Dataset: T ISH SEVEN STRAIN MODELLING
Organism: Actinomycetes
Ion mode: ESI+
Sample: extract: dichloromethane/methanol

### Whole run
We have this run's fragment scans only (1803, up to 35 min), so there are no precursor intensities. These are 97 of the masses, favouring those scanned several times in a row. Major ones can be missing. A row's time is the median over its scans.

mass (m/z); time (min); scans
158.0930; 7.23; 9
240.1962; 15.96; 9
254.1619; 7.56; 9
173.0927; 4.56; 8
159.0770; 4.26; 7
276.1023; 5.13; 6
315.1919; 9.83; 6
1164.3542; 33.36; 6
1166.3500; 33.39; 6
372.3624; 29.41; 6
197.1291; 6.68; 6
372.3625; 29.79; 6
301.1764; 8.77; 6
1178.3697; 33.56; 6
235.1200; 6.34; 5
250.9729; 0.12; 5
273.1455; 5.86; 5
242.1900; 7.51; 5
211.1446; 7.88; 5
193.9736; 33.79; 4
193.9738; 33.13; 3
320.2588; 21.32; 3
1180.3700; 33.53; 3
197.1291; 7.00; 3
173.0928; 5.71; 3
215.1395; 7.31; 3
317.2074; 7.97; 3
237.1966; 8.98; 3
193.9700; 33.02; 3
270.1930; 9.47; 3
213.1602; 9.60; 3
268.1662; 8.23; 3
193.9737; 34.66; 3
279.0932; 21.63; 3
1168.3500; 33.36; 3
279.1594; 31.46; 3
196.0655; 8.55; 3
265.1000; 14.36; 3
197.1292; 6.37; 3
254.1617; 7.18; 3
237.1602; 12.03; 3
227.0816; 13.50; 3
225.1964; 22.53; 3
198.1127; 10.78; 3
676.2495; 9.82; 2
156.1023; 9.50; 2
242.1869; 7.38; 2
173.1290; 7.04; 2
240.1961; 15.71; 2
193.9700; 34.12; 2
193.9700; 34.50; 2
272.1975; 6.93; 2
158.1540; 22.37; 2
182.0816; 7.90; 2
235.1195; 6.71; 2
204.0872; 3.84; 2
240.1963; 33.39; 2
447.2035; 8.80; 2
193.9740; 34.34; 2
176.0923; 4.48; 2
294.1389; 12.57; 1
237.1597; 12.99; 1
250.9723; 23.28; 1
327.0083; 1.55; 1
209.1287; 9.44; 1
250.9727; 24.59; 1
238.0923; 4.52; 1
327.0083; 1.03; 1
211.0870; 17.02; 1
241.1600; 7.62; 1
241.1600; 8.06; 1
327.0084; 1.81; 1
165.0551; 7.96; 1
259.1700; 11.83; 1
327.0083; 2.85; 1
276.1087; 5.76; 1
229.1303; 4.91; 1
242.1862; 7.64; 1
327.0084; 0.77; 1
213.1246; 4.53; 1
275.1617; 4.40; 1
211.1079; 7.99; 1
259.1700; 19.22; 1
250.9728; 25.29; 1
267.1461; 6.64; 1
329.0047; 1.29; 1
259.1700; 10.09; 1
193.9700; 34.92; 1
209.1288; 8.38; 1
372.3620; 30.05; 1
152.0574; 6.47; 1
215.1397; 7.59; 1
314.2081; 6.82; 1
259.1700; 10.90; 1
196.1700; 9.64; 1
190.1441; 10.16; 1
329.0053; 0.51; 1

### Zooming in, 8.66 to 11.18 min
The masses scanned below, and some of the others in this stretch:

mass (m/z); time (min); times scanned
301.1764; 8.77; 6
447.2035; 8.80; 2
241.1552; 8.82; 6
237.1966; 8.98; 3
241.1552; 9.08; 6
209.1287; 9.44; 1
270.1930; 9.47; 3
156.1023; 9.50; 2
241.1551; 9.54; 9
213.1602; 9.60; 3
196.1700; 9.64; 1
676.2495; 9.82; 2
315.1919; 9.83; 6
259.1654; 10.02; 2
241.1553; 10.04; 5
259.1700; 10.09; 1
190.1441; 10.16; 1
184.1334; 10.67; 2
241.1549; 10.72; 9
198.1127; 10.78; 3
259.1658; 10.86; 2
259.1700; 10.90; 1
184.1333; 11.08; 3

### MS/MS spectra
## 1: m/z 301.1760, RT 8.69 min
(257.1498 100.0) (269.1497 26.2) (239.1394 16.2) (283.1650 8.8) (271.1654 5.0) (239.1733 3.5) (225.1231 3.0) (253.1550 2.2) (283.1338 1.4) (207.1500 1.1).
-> Level 4: C14H24N2O5 | [M+H]+.
Assigned peaks: 283.1650 = C14H23N2O4+ loss of H2O; 271.1654 = C13H23N2O4+ loss of CH2O; 269.1497 = C13H21N2O4+ loss of CH4O; 257.1498 = C12H21N2O4+ loss of C2H4O; 239.1394 = C12H19N2O3+ loss of C2H6O2

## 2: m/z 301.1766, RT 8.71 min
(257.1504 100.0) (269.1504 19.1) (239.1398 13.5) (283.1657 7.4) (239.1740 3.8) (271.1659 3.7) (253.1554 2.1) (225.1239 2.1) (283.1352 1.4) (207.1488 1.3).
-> Mass differences fit CH4O to 269.1504. Tentative formulas, best first: C14H25N2O5+ 0.73; C17H26NaO3+ 0.11. The first would be C14H24N2O5 as [M+H]+. Under C14H25N2O5+: assigned product ions: 283.1657 C14H23N2O4+, 269.1504 C13H21N2O4+, 257.1504 C12H21N2O4+, 239.1398 C12H19N2O3+.

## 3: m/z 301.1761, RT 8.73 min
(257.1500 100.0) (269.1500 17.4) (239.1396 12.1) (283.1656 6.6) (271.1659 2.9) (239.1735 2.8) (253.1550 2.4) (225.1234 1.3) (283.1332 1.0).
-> Ion C14H25N2O5+; neutral C14H24N2O5, RDBE 4; structure open.
Assigned peaks: 283.1656 = C14H23N2O4+ loss of H2O; 269.1500 = C13H21N2O4+ loss of CH4O; 257.1500 = C12H21N2O4+ loss of C2H4O; 239.1396 = C12H19N2O3+ loss of C2H6O2

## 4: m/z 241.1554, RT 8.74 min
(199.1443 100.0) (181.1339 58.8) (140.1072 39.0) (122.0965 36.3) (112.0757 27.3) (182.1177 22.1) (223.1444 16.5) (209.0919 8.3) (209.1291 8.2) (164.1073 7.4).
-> Likely formula C12H20N2O3 ([M+H]+, ion C12H21N2O3+).
Assigned peaks: 223.1444 = C12H19N2O2+ loss of H2O; 209.1291 = C11H17N2O2+ loss of CH4O; 199.1443 = C10H19N2O2+ loss of C2H2O; 181.1339 = C10H17N2O+ loss of C2H4O2; 164.1073 = C10H14NO+ loss of C2H7NO2; 122.0965 = C8H12N+ loss of C4H9NO3; 112.0757 = C6H10NO+ loss of C6H11NO2

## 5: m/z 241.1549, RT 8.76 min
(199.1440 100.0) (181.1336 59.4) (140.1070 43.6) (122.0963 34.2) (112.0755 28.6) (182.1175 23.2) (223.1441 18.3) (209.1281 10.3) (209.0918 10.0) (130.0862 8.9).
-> Likely formula C12H20N2O3 ([M+H]+, ion C12H21N2O3+).
Assigned peaks: 223.1441 = C12H19N2O2+ loss of H2O; 209.1281 = C11H17N2O2+ loss of CH4O; 199.1440 = C10H19N2O2+ loss of C2H2O; 181.1336 = C10H17N2O+ loss of C2H4O2; 130.0862 = C6H12NO2+ loss of C6H9NO; 122.0963 = C8H12N+ loss of C4H9NO3; 112.0755 = C6H10NO+ loss of C6H11NO2

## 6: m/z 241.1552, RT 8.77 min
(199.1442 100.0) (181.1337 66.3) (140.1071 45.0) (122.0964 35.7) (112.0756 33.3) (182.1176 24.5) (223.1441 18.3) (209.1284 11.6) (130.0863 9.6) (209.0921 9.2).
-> Likely formula C12H20N2O3 ([M+H]+, ion C12H21N2O3+).
Assigned peaks: 223.1441 = C12H19N2O2+ loss of H2O; 209.1284 = C11H17N2O2+ loss of CH4O; 199.1442 = C10H19N2O2+ loss of C2H2O; 181.1337 = C10H17N2O+ loss of C2H4O2; 130.0863 = C6H12NO2+ loss of C6H9NO; 122.0964 = C8H12N+ loss of C4H9NO3; 112.0756 = C6H10NO+ loss of C6H11NO2

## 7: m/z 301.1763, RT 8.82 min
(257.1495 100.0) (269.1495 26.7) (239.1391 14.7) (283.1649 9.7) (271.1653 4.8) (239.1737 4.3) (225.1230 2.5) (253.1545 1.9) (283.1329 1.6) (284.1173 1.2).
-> C14H25N2O5+ fits the precursor's mass; [M+H]+ of C14H24N2O5. Structure not assigned.
Assigned peaks: 283.1649 = C14H23N2O4+ loss of H2O; 271.1653 = C13H23N2O4+ loss of CH2O; 269.1495 = C13H21N2O4+ loss of CH4O; 257.1495 = C12H21N2O4+ loss of C2H4O; 239.1737 = C13H23N2O2+ loss of CH2O3; 239.1391 = C12H19N2O3+ loss of C2H6O2

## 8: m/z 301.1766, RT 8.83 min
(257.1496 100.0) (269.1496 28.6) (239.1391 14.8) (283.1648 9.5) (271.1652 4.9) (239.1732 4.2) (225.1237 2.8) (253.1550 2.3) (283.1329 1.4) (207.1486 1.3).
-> Mass differences fit CH4O to 269.1496. Tentative formulas, best first: C14H25N2O5+ 0.79; C17H26NaO3+ 0.13. The first would be C14H24N2O5 as [M+H]+. Under C14H25N2O5+: assigned ions: 283.1648 C14H23N2O4+, 271.1652 C13H23N2O4+, 269.1496 C13H21N2O4+, 257.1496 C12H21N2O4+, 239.1732 C13H23N2O2+, 239.1391 C12H19N2O3+.

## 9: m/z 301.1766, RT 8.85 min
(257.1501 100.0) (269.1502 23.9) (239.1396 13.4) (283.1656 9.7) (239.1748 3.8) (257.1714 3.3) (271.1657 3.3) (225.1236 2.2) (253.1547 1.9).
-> Mass differences fit CH4O to 269.1502. Tentative formulas, best first: C14H25N2O5+ 0.67; C17H26NaO3+ 0.11. The first would be C14H24N2O5 as [M+H]+. Under C14H25N2O5+: fragments: 283.1656 C14H23N2O4+, 269.1502 C13H21N2O4+, 257.1501 C12H21N2O4+, 239.1396 C12H19N2O3+.

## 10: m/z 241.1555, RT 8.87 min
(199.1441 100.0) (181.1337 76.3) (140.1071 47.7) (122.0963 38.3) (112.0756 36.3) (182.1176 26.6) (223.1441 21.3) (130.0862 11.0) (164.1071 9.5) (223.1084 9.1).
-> Likely formula C12H20N2O3 ([M+H]+, ion C12H21N2O3+).
Assigned peaks: 223.1441 = C12H19N2O2+ loss of H2O; 199.1441 = C10H19N2O2+ loss of C2H2O; 181.1337 = C10H17N2O+ loss of C2H4O2; 164.1071 = C10H14NO+ loss of C2H7NO2; 130.0862 = C6H12NO2+ loss of C6H9NO; 122.0963 = C8H12N+ loss of C4H9NO3; 112.0756 = C6H10NO+ loss of C6H11NO2

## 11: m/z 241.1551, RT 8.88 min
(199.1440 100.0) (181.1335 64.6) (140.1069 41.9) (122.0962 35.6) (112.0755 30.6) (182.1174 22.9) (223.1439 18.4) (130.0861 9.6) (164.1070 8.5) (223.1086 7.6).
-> Likely formula C12H20N2O3 ([M+H]+, ion C12H21N2O3+).
Assigned peaks: 223.1439 = C12H19N2O2+ loss of H2O; 199.1440 = C10H19N2O2+ loss of C2H2O; 181.1335 = C10H17N2O+ loss of C2H4O2; 164.1070 = C10H14NO+ loss of C2H7NO2; 130.0861 = C6H12NO2+ loss of C6H9NO; 122.0962 = C8H12N+ loss of C4H9NO3; 112.0755 = C6H10NO+ loss of C6H11NO2

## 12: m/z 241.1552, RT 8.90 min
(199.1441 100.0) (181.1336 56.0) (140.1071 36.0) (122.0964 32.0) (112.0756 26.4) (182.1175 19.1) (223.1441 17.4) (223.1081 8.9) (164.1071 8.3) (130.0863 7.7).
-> Likely formula C12H20N2O3 ([M+H]+, ion C12H21N2O3+).
Assigned peaks: 223.1441 = C12H19N2O2+ loss of H2O; 199.1441 = C10H19N2O2+ loss of C2H2O; 181.1336 = C10H17N2O+ loss of C2H4O2; 164.1071 = C10H14NO+ loss of C2H7NO2; 130.0863 = C6H12NO2+ loss of C6H9NO; 122.0964 = C8H12N+ loss of C4H9NO3; 112.0756 = C6H10NO+ loss of C6H11NO2

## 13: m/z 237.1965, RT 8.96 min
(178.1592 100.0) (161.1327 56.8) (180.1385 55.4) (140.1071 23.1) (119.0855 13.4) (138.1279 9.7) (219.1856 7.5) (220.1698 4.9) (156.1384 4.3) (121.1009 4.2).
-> Ion formula probably C14H25N2O+.
Assigned peaks: 220.1698 = C14H22NO+ loss of NH3; 219.1856 = C14H23N2+ loss of H2O; 180.1385 = C11H18NO+ loss of C3H7N; 178.1592 = C12H20N+ loss of C2H5NO; 161.1327 = C12H17+ loss of C2H8N2O; 156.1384 = C9H18NO+ loss of C5H7N; 138.1279 = C9H16N+ loss of C5H9NO; 121.1009 = C9H13+ loss of C5H12N2O; 119.0855 = C9H11+ loss of C5H14N2O

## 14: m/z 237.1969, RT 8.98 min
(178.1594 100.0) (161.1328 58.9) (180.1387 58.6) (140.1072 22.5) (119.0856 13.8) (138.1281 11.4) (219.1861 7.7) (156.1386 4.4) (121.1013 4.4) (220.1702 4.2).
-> Ion formula probably C14H25N2O+.
Assigned peaks: 220.1702 = C14H22NO+ loss of NH3; 219.1861 = C14H23N2+ loss of H2O; 180.1387 = C11H18NO+ loss of C3H7N; 178.1594 = C12H20N+ loss of C2H5NO; 161.1328 = C12H17+ loss of C2H8N2O; 156.1386 = C9H18NO+ loss of C5H7N; 138.1281 = C9H16N+ loss of C5H9NO; 121.1013 = C9H13+ loss of C5H12N2O; 119.0856 = C9H11+ loss of C5H14N2O

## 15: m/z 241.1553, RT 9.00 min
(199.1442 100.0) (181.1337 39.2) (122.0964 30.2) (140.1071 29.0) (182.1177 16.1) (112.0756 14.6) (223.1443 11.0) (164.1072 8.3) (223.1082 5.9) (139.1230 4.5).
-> Likely formula C12H20N2O3 ([M+H]+, ion C12H21N2O3+).
Assigned peaks: 223.1443 = C12H19N2O2+ loss of H2O; 199.1442 = C10H19N2O2+ loss of C2H2O; 181.1337 = C10H17N2O+ loss of C2H4O2; 164.1072 = C10H14NO+ loss of C2H7NO2; 139.1230 = C8H15N2+ loss of C4H6O3; 122.0964 = C8H12N+ loss of C4H9NO3; 112.0756 = C6H10NO+ loss of C6H11NO2

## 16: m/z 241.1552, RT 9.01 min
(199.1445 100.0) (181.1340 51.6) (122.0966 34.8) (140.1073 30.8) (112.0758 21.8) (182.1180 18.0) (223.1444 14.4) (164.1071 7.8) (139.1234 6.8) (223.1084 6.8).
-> Likely formula C12H20N2O3 ([M+H]+, ion C12H21N2O3+).
Assigned peaks: 223.1444 = C12H19N2O2+ loss of H2O; 199.1445 = C10H19N2O2+ loss of C2H2O; 181.1340 = C10H17N2O+ loss of C2H4O2; 164.1071 = C10H14NO+ loss of C2H7NO2; 139.1234 = C8H15N2+ loss of C4H6O3; 122.0966 = C8H12N+ loss of C4H9NO3; 112.0758 = C6H10NO+ loss of C6H11NO2

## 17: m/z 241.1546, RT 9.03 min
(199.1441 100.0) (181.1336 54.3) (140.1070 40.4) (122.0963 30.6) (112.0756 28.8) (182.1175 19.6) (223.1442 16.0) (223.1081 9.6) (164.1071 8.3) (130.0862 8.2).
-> Likely formula C12H20N2O3 ([M+H]+, ion C12H21N2O3+).
Assigned peaks: 223.1442 = C12H19N2O2+ loss of H2O; 199.1441 = C10H19N2O2+ loss of C2H2O; 181.1336 = C10H17N2O+ loss of C2H4O2; 164.1071 = C10H14NO+ loss of C2H7NO2; 130.0862 = C6H12NO2+ loss of C6H9NO; 122.0963 = C8H12N+ loss of C4H9NO3; 112.0756 = C6H10NO+ loss of C6H11NO2

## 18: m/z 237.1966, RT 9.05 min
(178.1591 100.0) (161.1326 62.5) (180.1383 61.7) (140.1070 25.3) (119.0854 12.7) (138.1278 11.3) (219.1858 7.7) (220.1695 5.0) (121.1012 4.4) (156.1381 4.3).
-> Ion formula probably C14H25N2O+.
Assigned peaks: 220.1695 = C14H22NO+ loss of NH3; 219.1858 = C14H23N2+ loss of H2O; 180.1383 = C11H18NO+ loss of C3H7N; 178.1591 = C12H20N+ loss of C2H5NO; 161.1326 = C12H17+ loss of C2H8N2O; 156.1381 = C9H18NO+ loss of C5H7N; 138.1278 = C9H16N+ loss of C5H9NO; 121.1012 = C9H13+ loss of C5H12N2O; 119.0854 = C9H11+ loss of C5H14N2O

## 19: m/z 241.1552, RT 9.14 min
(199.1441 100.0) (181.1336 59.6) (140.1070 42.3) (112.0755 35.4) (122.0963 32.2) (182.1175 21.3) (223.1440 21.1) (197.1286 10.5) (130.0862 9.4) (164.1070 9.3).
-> Likely formula C12H20N2O3 ([M+H]+, ion C12H21N2O3+).
Assigned peaks: 223.1440 = C12H19N2O2+ loss of H2O; 199.1441 = C10H19N2O2+ loss of C2H2O; 197.1286 = C10H17N2O2+ loss of C2H4O; 181.1336 = C10H17N2O+ loss of C2H4O2; 164.1070 = C10H14NO+ loss of C2H7NO2; 130.0862 = C6H12NO2+ loss of C6H9NO; 122.0963 = C8H12N+ loss of C4H9NO3; 112.0755 = C6H10NO+ loss of C6H11NO2

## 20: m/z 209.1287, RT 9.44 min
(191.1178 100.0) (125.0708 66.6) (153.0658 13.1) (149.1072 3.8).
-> Ion formula C11H17N2O2+; adduct and structure open.
Assigned peaks: 191.1178 = C11H15N2O+ loss of H2O; 153.0658 = C7H9N2O2+ loss of C4H8; 125.0708 = C6H9N2O+ loss of C5H8O

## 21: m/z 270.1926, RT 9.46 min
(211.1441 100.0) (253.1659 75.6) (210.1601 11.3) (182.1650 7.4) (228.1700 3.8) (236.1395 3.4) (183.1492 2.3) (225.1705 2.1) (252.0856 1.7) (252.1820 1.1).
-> Likely formula C12H23N5O2 ([M+H]+, ion C12H24N5O2+). Likely class: Carboxylic acids and derivatives.
Assigned peaks: 253.1659 = C12H21N4O2+ loss of NH3; 211.1441 = C11H19N2O2+ loss of CH5N3; 210.1601 = C11H20N3O+ loss of CH4N2O; 182.1650 = C10H20N3+ loss of C2H4N2O2
Candidates for C12H23N5O2 [M+H]+, with the chance of each: cyclo(L-Leu-Arg), CC(C)CC1NC(=O)C(CCCNC(=N)N)NC1=O, p=0.43; CCC(C)C1NC(=O)C(CCCNC(=N)N)NC1=O (in silico), p=0.04; other, p=0.53

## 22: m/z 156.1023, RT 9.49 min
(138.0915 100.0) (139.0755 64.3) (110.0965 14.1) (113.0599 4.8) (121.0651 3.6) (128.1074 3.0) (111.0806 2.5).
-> Likely formula C8H13NO2 ([M+H]+, ion C8H14NO2+).
Assigned peaks: 139.0755 = C8H11O2+ loss of NH3; 138.0915 = C8H12NO+ loss of H2O; 113.0599 = C6H9O2+ loss of C2H5N; 110.0965 = C7H12N+ loss of CH2O2

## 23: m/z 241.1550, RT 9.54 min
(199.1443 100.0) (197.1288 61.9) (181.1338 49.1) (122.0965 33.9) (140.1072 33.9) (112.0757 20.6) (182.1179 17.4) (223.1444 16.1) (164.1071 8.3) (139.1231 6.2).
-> Likely formula C12H20N2O3 ([M+H]+, ion C12H21N2O3+).
Assigned peaks: 223.1444 = C12H19N2O2+ loss of H2O; 199.1443 = C10H19N2O2+ loss of C2H2O; 197.1288 = C10H17N2O2+ loss of C2H4O; 181.1338 = C10H17N2O+ loss of C2H4O2; 164.1071 = C10H14NO+ loss of C2H7NO2; 139.1231 = C8H15N2+ loss of C4H6O3; 122.0965 = C8H12N+ loss of C4H9NO3; 112.0757 = C6H10NO+ loss of C6H11NO2

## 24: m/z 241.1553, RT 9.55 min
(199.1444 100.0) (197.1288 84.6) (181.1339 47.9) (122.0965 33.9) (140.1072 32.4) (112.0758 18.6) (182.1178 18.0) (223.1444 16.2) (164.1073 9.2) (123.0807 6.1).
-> Likely formula C12H20N2O3 ([M+H]+, ion C12H21N2O3+).
Assigned peaks: 223.1444 = C12H19N2O2+ loss of H2O; 199.1444 = C10H19N2O2+ loss of C2H2O; 197.1288 = C10H17N2O2+ loss of C2H4O; 181.1339 = C10H17N2O+ loss of C2H4O2; 164.1073 = C10H14NO+ loss of C2H7NO2; 123.0807 = C8H11O+ loss of C4H10N2O2; 122.0965 = C8H12N+ loss of C4H9NO3; 112.0758 = C6H10NO+ loss of C6H11NO2

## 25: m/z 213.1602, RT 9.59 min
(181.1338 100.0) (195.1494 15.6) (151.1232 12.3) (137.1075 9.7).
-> Likely formula C11H20N2O2 ([M+H]+, ion C11H21N2O2+).
Assigned peaks: 195.1494 = C11H19N2O+ loss of H2O; 181.1338 = C10H17N2O+ loss of CH4O; 151.1232 = C9H15N2+ loss of C2H6O2; 137.1075 = C8H13N2+ loss of C3H8O2

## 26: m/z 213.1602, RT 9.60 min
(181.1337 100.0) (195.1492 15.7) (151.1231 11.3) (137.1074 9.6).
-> Likely formula C11H20N2O2 ([M+H]+, ion C11H21N2O2+).
Assigned peaks: 195.1492 = C11H19N2O+ loss of H2O; 181.1337 = C10H17N2O+ loss of CH4O; 151.1231 = C9H15N2+ loss of C2H6O2; 137.1074 = C8H13N2+ loss of C3H8O2

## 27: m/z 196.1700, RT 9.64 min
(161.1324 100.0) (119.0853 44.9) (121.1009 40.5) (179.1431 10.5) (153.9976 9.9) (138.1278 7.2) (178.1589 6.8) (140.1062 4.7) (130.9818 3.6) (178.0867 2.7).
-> Ion formula C12H22NO+; adduct and structure open.
Assigned peaks: 179.1431 = C12H19O+ loss of NH3; 178.1589 = C12H20N+ loss of H2O; 161.1324 = C12H17+ loss of H2O + NH3; 138.1278 = C9H16N+ loss of C3H6O; 121.1009 = C9H13+ loss of C3H9NO; 119.0853 = C9H11+

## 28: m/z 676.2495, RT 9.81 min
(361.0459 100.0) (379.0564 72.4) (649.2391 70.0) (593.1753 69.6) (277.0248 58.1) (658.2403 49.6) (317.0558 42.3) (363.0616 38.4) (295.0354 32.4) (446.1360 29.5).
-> Mass differences fit H2O to 658.2403, HCN to 649.2391. Tentative formulas, best first: C33H43NO12P+ 0.52; C38H39NNaO9+ 0.24; C35H38N3O11+ 0.21. The first would be C33H42NO12P as [M+H]+. Under C33H43NO12P+: fragments: 658.2403 C33H41NO11P+, 649.2391 C32H42O12P+, 593.1753 C28H34O12P+, 446.1360 C22H25NO7P+, 379.0564 C17H16O8P+, 317.0558 C16H14O5P+, 295.0354 C13H12O6P+, 277.0248 C13H10O5P+.

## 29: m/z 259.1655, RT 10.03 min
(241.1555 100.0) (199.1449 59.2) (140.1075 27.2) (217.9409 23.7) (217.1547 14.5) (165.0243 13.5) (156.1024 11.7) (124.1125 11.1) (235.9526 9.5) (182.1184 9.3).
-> Likely formula C12H22N2O4 ([M+H]+, ion C12H23N2O4+).
Assigned peaks: 241.1555 = C12H21N2O3+ loss of H2O; 217.1547 = C10H21N2O3+ loss of C2H2O; 199.1449 = C10H19N2O2+ loss of C2H4O2; 156.1024 = C8H14NO2+ loss of C4H9NO2; 124.1125 = C8H14N+ loss of C4H9NO4

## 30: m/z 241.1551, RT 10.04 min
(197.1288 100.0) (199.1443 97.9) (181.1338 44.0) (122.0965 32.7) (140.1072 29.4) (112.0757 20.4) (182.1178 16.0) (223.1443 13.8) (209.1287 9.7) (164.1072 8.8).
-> Ion formula C12H21N2O3+; adduct and structure open.
Assigned peaks: 223.1443 = C12H19N2O2+ loss of H2O; 209.1287 = C11H17N2O2+ loss of CH4O; 199.1443 = C10H19N2O2+ loss of C2H2O; 197.1288 = C10H17N2O2+ loss of C2H4O; 181.1338 = C10H17N2O+ loss of C2H4O2; 164.1072 = C10H14NO+ loss of C2H7NO2; 122.0965 = C8H12N+ loss of C4H9NO3; 112.0757 = C6H10NO+ loss of C6H11NO2

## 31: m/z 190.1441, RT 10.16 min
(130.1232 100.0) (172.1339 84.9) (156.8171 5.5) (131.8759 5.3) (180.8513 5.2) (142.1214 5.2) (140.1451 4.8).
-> Likely formula C9H19NO3 ([M+H]+, ion C9H20NO3+).
Assigned peaks: 172.1339 = C9H18NO2+ loss of H2O; 142.1214 = C8H16NO+ loss of CH4O2; 130.1232 = C7H16NO+ loss of C2H4O2

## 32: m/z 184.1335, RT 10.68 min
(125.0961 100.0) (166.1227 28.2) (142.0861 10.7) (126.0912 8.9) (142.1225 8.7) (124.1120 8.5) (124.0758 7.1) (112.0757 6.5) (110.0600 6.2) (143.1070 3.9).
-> Ion formula C10H18NO2+; adduct and structure open.
Assigned peaks: 166.1227 = C10H16NO+ loss of H2O; 142.1225 = C8H16NO+ loss of C2H2O; 142.0861 = C7H12NO2+ loss of C3H6; 126.0912 = C7H12NO+ loss of C3H6O; 125.0961 = C8H13O+ loss of C2H5NO; 124.1120 = C8H14N+ loss of C2H4O2; 124.0758 = C7H10NO+ loss of C3H8O; 112.0757 = C6H10NO+ loss of C4H8O; 110.0600 = C6H8NO+ loss of C4H10O

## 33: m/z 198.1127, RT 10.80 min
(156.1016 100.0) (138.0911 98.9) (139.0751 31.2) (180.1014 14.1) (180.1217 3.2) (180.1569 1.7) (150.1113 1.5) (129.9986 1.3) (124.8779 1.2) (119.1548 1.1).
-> Likely formula C10H15NO3 ([M+H]+, ion C10H16NO3+).
Assigned peaks: 180.1014 = C10H14NO2+ loss of H2O; 156.1016 = C8H14NO2+ loss of C2H2O; 139.0751 = C8H11O2+ loss of C2H5NO; 138.0911 = C8H12NO+ loss of C2H4O2

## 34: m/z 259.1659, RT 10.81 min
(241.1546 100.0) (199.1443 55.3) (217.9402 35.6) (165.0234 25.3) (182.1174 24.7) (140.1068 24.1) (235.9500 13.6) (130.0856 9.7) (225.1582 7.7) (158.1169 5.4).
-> Likely formula C12H22N2O4 ([M+H]+, ion C12H23N2O4+).
Assigned peaks: 241.1546 = C12H21N2O3+ loss of H2O; 199.1443 = C10H19N2O2+ loss of C2H4O2; 158.1169 = C8H16NO2+ loss of C4H7NO2; 130.0856 = C6H12NO2+ loss of C6H11NO2

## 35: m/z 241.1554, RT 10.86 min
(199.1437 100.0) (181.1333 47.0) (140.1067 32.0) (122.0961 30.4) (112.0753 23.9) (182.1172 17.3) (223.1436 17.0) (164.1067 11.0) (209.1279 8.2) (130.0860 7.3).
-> Likely formula C12H20N2O3 ([M+H]+, ion C12H21N2O3+).
Assigned peaks: 223.1436 = C12H19N2O2+ loss of H2O; 209.1279 = C11H17N2O2+ loss of CH4O; 199.1437 = C10H19N2O2+ loss of C2H2O; 181.1333 = C10H17N2O+ loss of C2H4O2; 164.1067 = C10H14NO+ loss of C2H7NO2; 130.0860 = C6H12NO2+ loss of C6H9NO; 122.0961 = C8H12N+ loss of C4H9NO3; 112.0753 = C6H10NO+ loss of C6H11NO2

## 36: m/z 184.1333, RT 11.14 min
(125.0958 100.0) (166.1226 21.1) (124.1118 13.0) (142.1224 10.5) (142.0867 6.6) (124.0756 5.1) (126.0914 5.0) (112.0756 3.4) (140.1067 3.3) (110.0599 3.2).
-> Likely formula C10H17NO2 ([M+H]+, ion C10H18NO2+).
Assigned peaks: 166.1226 = C10H16NO+ loss of H2O; 142.1224 = C8H16NO+ loss of C2H2O; 142.0867 = C7H12NO2+ loss of C3H6; 126.0914 = C7H12NO+ loss of C3H6O; 125.0958 = C8H13O+ loss of C2H5NO; 124.1118 = C8H14N+ loss of C2H4O2; 124.0756 = C7H10NO+ loss of C3H8O

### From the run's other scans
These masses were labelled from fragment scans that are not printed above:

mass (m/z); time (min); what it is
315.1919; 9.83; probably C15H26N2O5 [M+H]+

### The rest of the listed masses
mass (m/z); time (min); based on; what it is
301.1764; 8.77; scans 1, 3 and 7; probably C14H24N2O5 [M+H]+
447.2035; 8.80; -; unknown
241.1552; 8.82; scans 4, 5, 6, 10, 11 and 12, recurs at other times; probably C12H20N2O3 [M+H]+ (perhaps background, or a peak's tail)
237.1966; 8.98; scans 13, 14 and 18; tentatively C14H25N2O+
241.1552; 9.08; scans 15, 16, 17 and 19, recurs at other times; probably C12H20N2O3 [M+H]+ (perhaps background, or a peak's tail)
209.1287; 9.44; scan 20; C11H17N2O2+
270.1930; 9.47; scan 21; probably C12H23N5O2 [M+H]+
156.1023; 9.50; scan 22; probably C8H13NO2 [M+H]+
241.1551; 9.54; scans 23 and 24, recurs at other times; probably C12H20N2O3 [M+H]+ (perhaps background, or a peak's tail)
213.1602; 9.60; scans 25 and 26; probably C11H20N2O2 [M+H]+
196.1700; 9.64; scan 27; C12H22NO+
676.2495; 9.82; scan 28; unknown
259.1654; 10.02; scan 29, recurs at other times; probably C12H22N2O4 [M+H]+ (perhaps background, or a peak's tail)
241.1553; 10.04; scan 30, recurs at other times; C12H21N2O3+ (perhaps background, or a peak's tail)
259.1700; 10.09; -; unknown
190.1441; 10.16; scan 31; probably C9H19NO3 [M+H]+
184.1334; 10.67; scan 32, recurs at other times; C10H18NO2+ (perhaps background, or a peak's tail)
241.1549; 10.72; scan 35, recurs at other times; probably C12H20N2O3 [M+H]+ (perhaps background, or a peak's tail)
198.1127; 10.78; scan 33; probably C10H15NO3 [M+H]+
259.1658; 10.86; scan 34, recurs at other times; probably C12H22N2O4 [M+H]+ (perhaps background, or a peak's tail)
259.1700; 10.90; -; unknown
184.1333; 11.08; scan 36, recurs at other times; probably C10H17NO2 [M+H]+ (perhaps background, or a peak's tail)